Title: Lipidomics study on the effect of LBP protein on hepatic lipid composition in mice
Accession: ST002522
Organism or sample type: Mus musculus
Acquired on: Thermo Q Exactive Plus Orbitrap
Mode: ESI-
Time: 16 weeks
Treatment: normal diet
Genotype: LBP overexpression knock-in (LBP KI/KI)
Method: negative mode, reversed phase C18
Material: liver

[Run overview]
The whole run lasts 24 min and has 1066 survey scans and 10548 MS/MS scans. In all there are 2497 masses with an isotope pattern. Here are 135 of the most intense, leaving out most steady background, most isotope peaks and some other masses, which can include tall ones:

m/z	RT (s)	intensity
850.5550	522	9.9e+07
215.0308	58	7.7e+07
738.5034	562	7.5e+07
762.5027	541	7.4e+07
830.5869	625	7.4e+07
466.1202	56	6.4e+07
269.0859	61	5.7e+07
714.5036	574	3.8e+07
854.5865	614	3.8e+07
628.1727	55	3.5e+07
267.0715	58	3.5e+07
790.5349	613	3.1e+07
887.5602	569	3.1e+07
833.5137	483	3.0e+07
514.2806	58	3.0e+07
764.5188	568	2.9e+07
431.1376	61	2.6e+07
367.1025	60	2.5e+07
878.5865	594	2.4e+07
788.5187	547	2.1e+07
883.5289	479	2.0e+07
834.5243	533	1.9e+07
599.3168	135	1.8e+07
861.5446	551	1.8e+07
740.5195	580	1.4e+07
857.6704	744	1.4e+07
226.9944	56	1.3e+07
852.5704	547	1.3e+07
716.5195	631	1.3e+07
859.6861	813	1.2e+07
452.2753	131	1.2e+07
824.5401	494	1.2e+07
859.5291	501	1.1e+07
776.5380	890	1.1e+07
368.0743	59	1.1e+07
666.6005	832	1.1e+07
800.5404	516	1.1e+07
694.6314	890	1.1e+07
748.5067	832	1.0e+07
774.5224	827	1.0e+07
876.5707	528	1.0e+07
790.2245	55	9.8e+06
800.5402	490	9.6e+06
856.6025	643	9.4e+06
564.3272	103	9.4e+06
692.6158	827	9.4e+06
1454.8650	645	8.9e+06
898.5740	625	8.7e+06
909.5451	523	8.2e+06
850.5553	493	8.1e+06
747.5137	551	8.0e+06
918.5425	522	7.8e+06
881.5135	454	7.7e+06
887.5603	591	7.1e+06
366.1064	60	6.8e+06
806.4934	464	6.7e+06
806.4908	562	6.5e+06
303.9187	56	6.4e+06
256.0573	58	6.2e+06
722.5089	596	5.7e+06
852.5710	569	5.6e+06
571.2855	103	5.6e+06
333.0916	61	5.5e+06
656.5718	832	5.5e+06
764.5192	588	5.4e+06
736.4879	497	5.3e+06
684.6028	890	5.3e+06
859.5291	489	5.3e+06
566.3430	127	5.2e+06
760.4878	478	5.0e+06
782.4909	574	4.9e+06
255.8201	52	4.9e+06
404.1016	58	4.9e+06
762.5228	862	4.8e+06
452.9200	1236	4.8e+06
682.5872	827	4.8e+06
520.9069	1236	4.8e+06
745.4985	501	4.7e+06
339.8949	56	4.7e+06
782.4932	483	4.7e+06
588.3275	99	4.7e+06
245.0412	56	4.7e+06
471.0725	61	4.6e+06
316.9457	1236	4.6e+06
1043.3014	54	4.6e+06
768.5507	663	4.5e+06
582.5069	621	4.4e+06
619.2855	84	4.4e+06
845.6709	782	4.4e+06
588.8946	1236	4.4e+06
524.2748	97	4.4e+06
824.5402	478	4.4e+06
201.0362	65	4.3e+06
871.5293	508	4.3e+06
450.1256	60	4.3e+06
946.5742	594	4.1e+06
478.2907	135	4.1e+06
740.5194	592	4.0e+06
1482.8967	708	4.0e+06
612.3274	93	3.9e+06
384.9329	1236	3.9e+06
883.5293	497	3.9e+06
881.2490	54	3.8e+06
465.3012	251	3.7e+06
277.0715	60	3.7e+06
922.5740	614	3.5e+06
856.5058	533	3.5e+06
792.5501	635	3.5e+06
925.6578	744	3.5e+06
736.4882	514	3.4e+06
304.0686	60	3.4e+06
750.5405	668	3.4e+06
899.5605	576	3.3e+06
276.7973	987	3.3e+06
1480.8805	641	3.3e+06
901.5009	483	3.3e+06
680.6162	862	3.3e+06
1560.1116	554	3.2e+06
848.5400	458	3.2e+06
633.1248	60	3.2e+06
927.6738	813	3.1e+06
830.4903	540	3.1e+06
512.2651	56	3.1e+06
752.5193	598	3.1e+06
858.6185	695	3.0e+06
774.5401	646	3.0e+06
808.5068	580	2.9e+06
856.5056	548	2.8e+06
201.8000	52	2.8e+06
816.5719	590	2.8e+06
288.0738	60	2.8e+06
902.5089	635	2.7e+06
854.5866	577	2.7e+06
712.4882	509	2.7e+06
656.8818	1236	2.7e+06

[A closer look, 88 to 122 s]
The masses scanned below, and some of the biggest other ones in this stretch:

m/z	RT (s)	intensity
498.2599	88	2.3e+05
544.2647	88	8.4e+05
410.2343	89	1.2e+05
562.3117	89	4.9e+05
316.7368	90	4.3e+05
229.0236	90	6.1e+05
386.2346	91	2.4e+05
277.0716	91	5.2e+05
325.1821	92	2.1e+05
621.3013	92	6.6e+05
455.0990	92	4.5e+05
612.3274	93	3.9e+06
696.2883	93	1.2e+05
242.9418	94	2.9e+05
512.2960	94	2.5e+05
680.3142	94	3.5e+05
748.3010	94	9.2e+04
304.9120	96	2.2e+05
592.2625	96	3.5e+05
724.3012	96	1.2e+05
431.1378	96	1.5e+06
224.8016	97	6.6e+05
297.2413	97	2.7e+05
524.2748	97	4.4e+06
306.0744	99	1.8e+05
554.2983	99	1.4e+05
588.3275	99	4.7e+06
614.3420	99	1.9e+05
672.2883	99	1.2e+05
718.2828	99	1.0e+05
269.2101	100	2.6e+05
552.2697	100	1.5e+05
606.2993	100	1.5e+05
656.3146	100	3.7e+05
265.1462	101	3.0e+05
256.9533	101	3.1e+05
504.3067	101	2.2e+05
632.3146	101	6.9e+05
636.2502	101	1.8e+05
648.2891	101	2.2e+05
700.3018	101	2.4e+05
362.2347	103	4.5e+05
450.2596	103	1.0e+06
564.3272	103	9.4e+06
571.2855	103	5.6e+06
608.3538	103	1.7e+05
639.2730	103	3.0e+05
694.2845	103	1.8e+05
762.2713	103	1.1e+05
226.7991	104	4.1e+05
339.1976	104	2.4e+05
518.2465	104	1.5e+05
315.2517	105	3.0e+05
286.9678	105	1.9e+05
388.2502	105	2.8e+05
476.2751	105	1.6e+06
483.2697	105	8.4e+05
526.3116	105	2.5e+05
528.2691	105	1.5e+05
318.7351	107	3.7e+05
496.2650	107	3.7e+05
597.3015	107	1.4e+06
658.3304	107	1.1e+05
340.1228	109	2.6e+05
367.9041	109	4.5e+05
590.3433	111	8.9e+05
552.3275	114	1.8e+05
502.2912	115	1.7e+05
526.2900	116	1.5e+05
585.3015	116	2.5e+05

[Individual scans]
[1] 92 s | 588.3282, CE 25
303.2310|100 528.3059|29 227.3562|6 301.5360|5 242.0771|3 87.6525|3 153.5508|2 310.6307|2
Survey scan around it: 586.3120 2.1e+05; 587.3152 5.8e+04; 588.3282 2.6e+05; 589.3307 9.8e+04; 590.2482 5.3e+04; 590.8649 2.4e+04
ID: Tentatively the lipid LPC 20:4 (C28H50NO7P, [M+HCOO]-). Confidence 0.57.
Assigned peaks: 528.3059 C27H47NO7P- (loss of C2H4O2); 303.2310 C20H31O2-

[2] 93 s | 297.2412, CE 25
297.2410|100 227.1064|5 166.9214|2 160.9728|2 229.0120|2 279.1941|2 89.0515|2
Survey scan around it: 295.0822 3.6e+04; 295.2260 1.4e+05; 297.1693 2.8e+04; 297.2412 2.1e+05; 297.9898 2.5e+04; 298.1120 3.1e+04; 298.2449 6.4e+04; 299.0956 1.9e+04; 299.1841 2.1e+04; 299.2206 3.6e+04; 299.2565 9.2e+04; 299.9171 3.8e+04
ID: Composition C18H33O3-; not identified further. This scan alone may not settle the call.

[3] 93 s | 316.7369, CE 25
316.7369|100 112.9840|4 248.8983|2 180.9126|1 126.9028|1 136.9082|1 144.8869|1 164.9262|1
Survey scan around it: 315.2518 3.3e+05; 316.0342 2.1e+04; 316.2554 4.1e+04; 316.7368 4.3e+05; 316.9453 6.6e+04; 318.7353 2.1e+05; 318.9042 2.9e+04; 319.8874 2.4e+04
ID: Likely inorganic or metal-containing ion. Confidence 0.80.

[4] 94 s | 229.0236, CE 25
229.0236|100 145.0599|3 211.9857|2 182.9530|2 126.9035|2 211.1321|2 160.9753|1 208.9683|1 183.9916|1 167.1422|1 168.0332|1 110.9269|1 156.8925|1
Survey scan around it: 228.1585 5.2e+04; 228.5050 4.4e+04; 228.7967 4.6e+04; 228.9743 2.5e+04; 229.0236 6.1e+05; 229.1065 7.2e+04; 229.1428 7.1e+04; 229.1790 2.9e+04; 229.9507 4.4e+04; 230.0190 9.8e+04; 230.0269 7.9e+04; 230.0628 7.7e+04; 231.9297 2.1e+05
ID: Likely inorganic or metal-containing ion. Confidence 0.80.

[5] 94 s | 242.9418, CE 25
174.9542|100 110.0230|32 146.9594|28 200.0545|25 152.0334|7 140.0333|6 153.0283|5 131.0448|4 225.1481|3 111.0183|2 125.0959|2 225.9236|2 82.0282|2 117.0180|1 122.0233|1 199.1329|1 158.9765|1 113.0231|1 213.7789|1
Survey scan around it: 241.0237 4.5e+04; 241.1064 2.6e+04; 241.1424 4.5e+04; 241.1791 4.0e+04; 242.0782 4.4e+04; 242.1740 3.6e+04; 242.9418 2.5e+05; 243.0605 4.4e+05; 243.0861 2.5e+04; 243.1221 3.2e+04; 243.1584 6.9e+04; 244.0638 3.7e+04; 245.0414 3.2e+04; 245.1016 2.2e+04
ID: Likely inorganic or metal-containing ion. Confidence 0.80. The spectrum may be mixed.

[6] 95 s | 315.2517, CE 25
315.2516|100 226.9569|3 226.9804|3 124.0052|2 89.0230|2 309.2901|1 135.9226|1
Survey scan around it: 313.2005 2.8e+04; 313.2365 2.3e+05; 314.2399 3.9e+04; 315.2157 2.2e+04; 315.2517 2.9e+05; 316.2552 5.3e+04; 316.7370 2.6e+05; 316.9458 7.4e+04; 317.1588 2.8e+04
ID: Tentative composition C18H35O4-. This scan alone may not settle the call.

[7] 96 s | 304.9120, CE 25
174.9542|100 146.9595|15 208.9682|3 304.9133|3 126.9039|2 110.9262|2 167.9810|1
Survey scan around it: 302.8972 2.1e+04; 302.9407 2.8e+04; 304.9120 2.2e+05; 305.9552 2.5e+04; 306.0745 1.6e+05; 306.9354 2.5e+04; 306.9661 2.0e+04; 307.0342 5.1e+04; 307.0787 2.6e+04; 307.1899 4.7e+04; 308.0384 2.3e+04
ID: Likely inorganic or metal-containing ion. This scan alone may not settle the call. Confidence 0.78.

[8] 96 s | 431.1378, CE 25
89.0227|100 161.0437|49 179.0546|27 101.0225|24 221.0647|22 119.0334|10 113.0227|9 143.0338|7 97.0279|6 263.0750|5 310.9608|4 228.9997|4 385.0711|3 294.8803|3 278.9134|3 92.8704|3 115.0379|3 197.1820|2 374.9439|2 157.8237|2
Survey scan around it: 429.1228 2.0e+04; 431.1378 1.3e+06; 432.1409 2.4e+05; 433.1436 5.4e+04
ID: Tentative composition C15H27O14-. Some main peaks are unassigned, so the spectrum may be mixed.

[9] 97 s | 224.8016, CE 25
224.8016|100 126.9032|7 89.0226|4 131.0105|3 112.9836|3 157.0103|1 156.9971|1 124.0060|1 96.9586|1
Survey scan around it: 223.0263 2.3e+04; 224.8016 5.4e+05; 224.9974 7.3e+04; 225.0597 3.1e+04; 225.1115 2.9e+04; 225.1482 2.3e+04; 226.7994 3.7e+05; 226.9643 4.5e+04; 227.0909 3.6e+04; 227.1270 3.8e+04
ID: Likely inorganic or metal-containing ion. This scan alone may not settle the call. Confidence 0.78.

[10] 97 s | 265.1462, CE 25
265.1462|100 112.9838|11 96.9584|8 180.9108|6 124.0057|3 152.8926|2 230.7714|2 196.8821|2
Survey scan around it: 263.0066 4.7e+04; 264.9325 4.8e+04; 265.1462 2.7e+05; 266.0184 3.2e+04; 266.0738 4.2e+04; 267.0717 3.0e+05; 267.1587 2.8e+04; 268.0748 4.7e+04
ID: Likely inorganic or metal-containing ion. Confidence 0.80.

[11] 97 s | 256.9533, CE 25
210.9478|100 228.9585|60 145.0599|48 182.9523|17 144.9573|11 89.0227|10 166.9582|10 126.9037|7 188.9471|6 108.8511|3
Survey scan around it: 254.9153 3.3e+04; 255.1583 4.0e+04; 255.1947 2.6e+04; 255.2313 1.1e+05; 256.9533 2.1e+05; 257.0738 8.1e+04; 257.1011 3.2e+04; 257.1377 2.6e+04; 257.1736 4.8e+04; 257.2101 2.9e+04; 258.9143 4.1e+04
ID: Likely inorganic or metal-containing ion. Confidence 0.80. The spectrum may be mixed.

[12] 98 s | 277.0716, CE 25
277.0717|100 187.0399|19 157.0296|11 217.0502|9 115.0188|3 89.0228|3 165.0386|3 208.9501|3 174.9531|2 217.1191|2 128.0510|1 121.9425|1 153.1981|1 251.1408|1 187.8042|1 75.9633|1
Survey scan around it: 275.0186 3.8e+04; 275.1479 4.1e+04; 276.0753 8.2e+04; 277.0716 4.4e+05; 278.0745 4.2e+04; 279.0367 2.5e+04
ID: Precursor loses C2H4O2 to 217.0502, C6H10O5 to 115.0188.

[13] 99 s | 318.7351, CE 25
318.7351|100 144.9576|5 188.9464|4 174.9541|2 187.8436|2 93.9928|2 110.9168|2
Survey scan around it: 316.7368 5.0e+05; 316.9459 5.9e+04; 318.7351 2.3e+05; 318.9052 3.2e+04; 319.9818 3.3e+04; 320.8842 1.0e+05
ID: Likely inorganic or metal-containing ion. Confidence 0.80.

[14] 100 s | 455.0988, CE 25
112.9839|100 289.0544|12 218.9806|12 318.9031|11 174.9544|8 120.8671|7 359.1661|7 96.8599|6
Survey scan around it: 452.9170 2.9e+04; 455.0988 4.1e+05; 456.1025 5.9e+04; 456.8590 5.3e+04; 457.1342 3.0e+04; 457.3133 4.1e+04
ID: Candidate ion formulas, none certain: C22H20FN4O2S2-, score 0.23.

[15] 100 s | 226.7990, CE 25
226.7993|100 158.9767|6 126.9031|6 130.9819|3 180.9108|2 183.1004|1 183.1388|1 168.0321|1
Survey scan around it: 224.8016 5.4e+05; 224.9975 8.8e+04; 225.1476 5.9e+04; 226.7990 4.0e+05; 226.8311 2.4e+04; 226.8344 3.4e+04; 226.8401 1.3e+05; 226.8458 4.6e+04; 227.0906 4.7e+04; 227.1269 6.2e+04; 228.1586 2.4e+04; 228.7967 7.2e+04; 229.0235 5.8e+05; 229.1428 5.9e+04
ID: Likely inorganic or metal-containing ion. Confidence 0.80.

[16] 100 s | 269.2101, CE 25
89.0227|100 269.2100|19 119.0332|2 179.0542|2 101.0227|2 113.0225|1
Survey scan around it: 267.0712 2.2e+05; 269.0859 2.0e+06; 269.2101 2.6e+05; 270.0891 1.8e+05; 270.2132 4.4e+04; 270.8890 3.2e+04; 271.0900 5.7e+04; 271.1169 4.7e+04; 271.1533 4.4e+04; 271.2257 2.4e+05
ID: Tentative composition C16H29O3-. This scan alone may not settle the call. Some main peaks are unassigned, so the spectrum may be mixed. The spectrum may be mixed.

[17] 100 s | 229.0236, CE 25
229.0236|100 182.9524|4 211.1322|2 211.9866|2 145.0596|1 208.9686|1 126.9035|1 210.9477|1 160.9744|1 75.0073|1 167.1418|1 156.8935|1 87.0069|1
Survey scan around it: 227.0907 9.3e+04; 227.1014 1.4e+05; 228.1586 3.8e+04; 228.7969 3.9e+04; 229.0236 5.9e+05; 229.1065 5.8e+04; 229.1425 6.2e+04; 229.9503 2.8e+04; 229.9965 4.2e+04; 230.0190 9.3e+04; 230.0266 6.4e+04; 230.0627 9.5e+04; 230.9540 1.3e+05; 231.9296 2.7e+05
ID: Likely inorganic or metal-containing ion. Confidence 0.80.

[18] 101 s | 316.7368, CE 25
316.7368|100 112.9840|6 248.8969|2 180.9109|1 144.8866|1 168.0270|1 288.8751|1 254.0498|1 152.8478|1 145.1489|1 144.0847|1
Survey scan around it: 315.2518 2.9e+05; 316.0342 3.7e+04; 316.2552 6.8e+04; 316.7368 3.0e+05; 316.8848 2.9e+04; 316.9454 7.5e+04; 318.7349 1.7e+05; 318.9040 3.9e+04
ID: Likely inorganic or metal-containing ion. Confidence 0.80.

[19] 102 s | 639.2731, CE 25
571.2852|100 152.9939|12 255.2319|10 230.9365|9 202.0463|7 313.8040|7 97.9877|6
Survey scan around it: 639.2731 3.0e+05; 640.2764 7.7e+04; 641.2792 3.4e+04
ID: Tentative composition C26H49NaO14P-. This ion alone may not settle the call. Confidence 0.64.
Assigned peaks: 571.2852 C25H48O12P- (loss of CHNaO2)

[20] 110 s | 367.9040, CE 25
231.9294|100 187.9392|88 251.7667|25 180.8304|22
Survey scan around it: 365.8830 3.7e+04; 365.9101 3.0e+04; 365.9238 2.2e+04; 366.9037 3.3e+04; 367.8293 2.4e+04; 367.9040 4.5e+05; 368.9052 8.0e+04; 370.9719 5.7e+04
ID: Likely inorganic or metal-containing ion. Confidence 0.65.

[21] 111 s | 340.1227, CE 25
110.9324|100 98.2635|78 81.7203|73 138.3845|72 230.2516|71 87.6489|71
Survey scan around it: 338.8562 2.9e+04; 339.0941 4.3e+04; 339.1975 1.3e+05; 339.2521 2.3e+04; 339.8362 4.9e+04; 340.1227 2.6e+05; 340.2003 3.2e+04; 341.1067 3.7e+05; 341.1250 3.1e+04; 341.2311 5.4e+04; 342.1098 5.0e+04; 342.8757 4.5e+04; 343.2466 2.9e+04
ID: Tentative composition C12H22NO10-. This scan alone may not settle the call. Some main peaks are unassigned, so the spectrum may be mixed.

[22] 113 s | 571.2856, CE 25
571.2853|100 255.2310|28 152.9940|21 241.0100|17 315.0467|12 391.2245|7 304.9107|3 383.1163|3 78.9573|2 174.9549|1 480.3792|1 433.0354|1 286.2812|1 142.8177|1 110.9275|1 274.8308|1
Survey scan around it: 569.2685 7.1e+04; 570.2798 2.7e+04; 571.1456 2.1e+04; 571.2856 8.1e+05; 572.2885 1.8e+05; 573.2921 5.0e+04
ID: Fragments are those of a lysophosphatidylinositol. Mass fits LPI 16:0, C25H49O12P, as [M-H]-.
Assigned peaks: 571.2853 precursor; 315.0467 C9H16O10P-; 255.2310 C16H31O2-; 241.0100 C6H10O8P-; 152.9940 C3H6O5P-

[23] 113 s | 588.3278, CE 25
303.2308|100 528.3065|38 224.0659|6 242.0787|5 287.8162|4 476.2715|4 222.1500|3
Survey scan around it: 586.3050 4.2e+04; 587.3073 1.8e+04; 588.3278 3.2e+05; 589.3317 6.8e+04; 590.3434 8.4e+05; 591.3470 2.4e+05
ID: [M+HCOO]- of LPC 20:4, C28H50NO7P (rule-based lipid annotation).
Assigned peaks: 528.3065 C27H47NO7P- (loss of C2H4O2); 303.2308 C20H31O2-; 242.0787 C7H17NO6P-

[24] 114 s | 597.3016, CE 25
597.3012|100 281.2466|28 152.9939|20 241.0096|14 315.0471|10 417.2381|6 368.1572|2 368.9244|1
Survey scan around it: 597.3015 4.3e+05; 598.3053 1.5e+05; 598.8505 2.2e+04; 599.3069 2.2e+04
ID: Fragments are those of a lysophosphatidylinositol. Mass fits LPI 18:1, C27H51O12P, as [M-H]-.
Assigned peaks: 597.3012 precursor; 417.2381 C21H38O6P-; 315.0471 C9H16O10P-; 281.2466 C18H33O2-; 241.0096 C6H10O8P-; 152.9939 C3H6O5P-

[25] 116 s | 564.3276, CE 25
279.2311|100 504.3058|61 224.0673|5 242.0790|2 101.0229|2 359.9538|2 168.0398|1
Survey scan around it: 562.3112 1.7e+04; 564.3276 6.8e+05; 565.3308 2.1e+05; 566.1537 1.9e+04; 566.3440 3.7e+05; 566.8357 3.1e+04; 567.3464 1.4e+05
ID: Fragments are those of a lysophosphatidylcholine. Mass fits LPC 18:2, C26H50NO7P, as [M+HCOO]-.
Assigned peaks: 504.3058 C25H47NO7P- (loss of C2H4O2); 279.2311 C18H31O2-; 224.0673 C7H15NO5P-

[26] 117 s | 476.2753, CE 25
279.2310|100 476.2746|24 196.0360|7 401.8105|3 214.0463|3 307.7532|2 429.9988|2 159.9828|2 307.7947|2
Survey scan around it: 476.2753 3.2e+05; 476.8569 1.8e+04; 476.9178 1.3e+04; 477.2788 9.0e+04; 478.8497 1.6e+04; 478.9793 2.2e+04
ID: Lipid: LPE 18:2 (C23H44NO7P, [M-H]-).
Assigned peaks: 476.2746 precursor; 279.2310 C18H31O2-; 196.0360 C5H11NO5P-

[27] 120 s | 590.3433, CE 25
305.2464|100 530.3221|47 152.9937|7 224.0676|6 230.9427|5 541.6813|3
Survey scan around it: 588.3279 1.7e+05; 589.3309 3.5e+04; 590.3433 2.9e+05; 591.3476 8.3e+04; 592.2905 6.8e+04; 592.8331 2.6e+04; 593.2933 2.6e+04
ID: Level 3: LPC 20:3 | C28H52NO7P | [M+HCOO]-. The chain is known only by its carbons and double bonds.
Assigned peaks: 530.3221 C27H49NO7P- (loss of C2H4O2); 305.2464 C20H33O2-; 224.0676 C7H15NO5P-; 152.9937 C3H6O5P-

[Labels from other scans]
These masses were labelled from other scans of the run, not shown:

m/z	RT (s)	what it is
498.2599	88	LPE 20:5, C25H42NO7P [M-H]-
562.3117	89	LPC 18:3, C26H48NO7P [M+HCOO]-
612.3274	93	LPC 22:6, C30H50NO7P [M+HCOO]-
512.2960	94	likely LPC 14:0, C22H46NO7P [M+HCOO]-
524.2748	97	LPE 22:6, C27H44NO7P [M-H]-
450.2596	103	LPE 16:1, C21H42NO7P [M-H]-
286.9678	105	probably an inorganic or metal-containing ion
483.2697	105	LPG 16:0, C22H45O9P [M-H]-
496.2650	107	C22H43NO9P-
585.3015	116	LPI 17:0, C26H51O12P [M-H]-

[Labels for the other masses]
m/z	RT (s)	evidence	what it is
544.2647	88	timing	probably [M+HCOO]- of the molecule that gives 498.2599 (LPE 20:5)
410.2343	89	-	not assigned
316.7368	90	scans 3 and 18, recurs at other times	probably an inorganic or metal-containing ion (perhaps background, or a peak's tail)
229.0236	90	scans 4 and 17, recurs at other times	probably an inorganic or metal-containing ion (perhaps background, or a peak's tail)
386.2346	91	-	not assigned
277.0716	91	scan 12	not assigned
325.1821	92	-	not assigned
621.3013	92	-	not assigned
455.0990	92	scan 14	not assigned
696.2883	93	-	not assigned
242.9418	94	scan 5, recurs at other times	probably an inorganic or metal-containing ion (perhaps background, or a peak's tail)
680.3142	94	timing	probably [M+HCOO+HCOONa]- of the molecule that gives 612.3274 (LPC 22:6)
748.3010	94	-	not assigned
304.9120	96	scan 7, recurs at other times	probably an inorganic or metal-containing ion (perhaps background, or a peak's tail)
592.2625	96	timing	probably [M-H+HCOONa]- of the molecule that gives 524.2748 (LPE 22:6)
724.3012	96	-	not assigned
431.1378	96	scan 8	tentatively C15H27O14- (the spectrum may be mixed)
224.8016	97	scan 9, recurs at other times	probably an inorganic or metal-containing ion (perhaps background, or a peak's tail)
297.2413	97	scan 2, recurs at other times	probably C18H33O3- (perhaps background, or a peak's tail)
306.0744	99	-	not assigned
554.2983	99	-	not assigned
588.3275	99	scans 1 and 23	LPC 20:4, C28H50NO7P [M+HCOO]-
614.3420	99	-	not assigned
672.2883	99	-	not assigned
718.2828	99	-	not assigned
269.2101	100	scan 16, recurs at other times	tentatively C16H29O3- (the spectrum may be mixed) (perhaps background, or a peak's tail)
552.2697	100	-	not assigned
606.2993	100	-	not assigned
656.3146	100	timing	probably [M+HCOO+HCOONa]- of the molecule that gives 588.3275 (LPC 20:4)
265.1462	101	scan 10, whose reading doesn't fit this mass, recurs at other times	not assigned (perhaps background, or a peak's tail)
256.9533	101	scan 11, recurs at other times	probably an inorganic or metal-containing ion (perhaps background, or a peak's tail)
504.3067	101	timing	probably an in-source fragment of the molecule that gives 564.3272 (LPC 18:2)
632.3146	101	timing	probably [M+HCOO+HCOONa]- of the molecule that gives 564.3272 (LPC 18:2)
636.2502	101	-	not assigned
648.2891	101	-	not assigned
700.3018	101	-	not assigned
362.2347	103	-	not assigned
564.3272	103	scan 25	LPC 18:2, C26H50NO7P [M+HCOO]-
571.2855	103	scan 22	LPI 16:0, C25H49O12P [M-H]-
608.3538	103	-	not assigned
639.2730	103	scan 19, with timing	probably [M-H+HCOONa]- of the molecule that gives 571.2855 (LPI 16:0)
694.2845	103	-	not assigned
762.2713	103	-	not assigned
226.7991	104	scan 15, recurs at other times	probably an inorganic or metal-containing ion (perhaps background, or a peak's tail)
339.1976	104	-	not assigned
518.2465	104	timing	probably [M-H+HCOONa]- of the molecule that gives 450.2596 (LPE 16:1)
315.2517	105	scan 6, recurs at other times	tentatively C18H35O4- (perhaps background, or a peak's tail)
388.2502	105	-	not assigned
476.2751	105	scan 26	LPE 18:2, C23H44NO7P [M-H]-
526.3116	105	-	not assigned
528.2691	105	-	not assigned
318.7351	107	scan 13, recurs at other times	probably an inorganic or metal-containing ion (perhaps background, or a peak's tail)
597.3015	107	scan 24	LPI 18:1, C27H51O12P [M-H]-
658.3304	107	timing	probably [M+HCOO+HCOONa]- of the molecule that gives 590.3433 (LPC 20:3)
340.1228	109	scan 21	tentatively C12H22NO10- (the spectrum may be mixed)
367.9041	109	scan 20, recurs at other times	probably an inorganic or metal-containing ion (perhaps background, or a peak's tail)
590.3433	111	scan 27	LPC 20:3, C28H52NO7P [M+HCOO]-
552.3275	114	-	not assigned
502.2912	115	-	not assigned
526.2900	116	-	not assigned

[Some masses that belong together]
- At 88 s, 2 masses probably come from one molecule, LPE 20:5 (C25H42NO7P): 498.2599 [M-H]- and 544.2647 [M+HCOO]-.
- At 93 s, 2 masses probably come from one molecule, LPC 22:6 (C30H50NO7P): 612.3274 [M+HCOO]- and 680.3142 [M+HCOO+HCOONa]-.
- At 97 s, 2 masses probably come from one molecule, LPE 22:6 (C27H44NO7P): 524.2748 [M-H]- and 592.2625 [M-H+HCOONa]-.
- At 99 s, 2 masses probably come from one molecule, LPC 20:4 (C28H50NO7P): 588.3275 [M+HCOO]- and 656.3146 [M+HCOO+HCOONa]-.
- At 103 s, 3 masses probably come from one molecule, LPC 18:2 (C26H50NO7P): 564.3272 [M+HCOO]-, 632.3146 [M+HCOO+HCOONa]- and 504.3067 fragment.
- At 103 s, 2 masses probably come from one molecule, LPI 16:0 (C25H49O12P): 571.2855 [M-H]- and 639.2730 [M-H+HCOONa]-.
- At 103 s, 2 masses probably come from one molecule, LPE 16:1 (C21H42NO7P): 450.2596 [M-H]- and 518.2465 [M-H+HCOONa]-.
- At 111 s, 2 masses probably come from one molecule, LPC 20:3 (C28H52NO7P): 590.3433 [M+HCOO]- and 658.3304 [M+HCOO+HCOONa]-.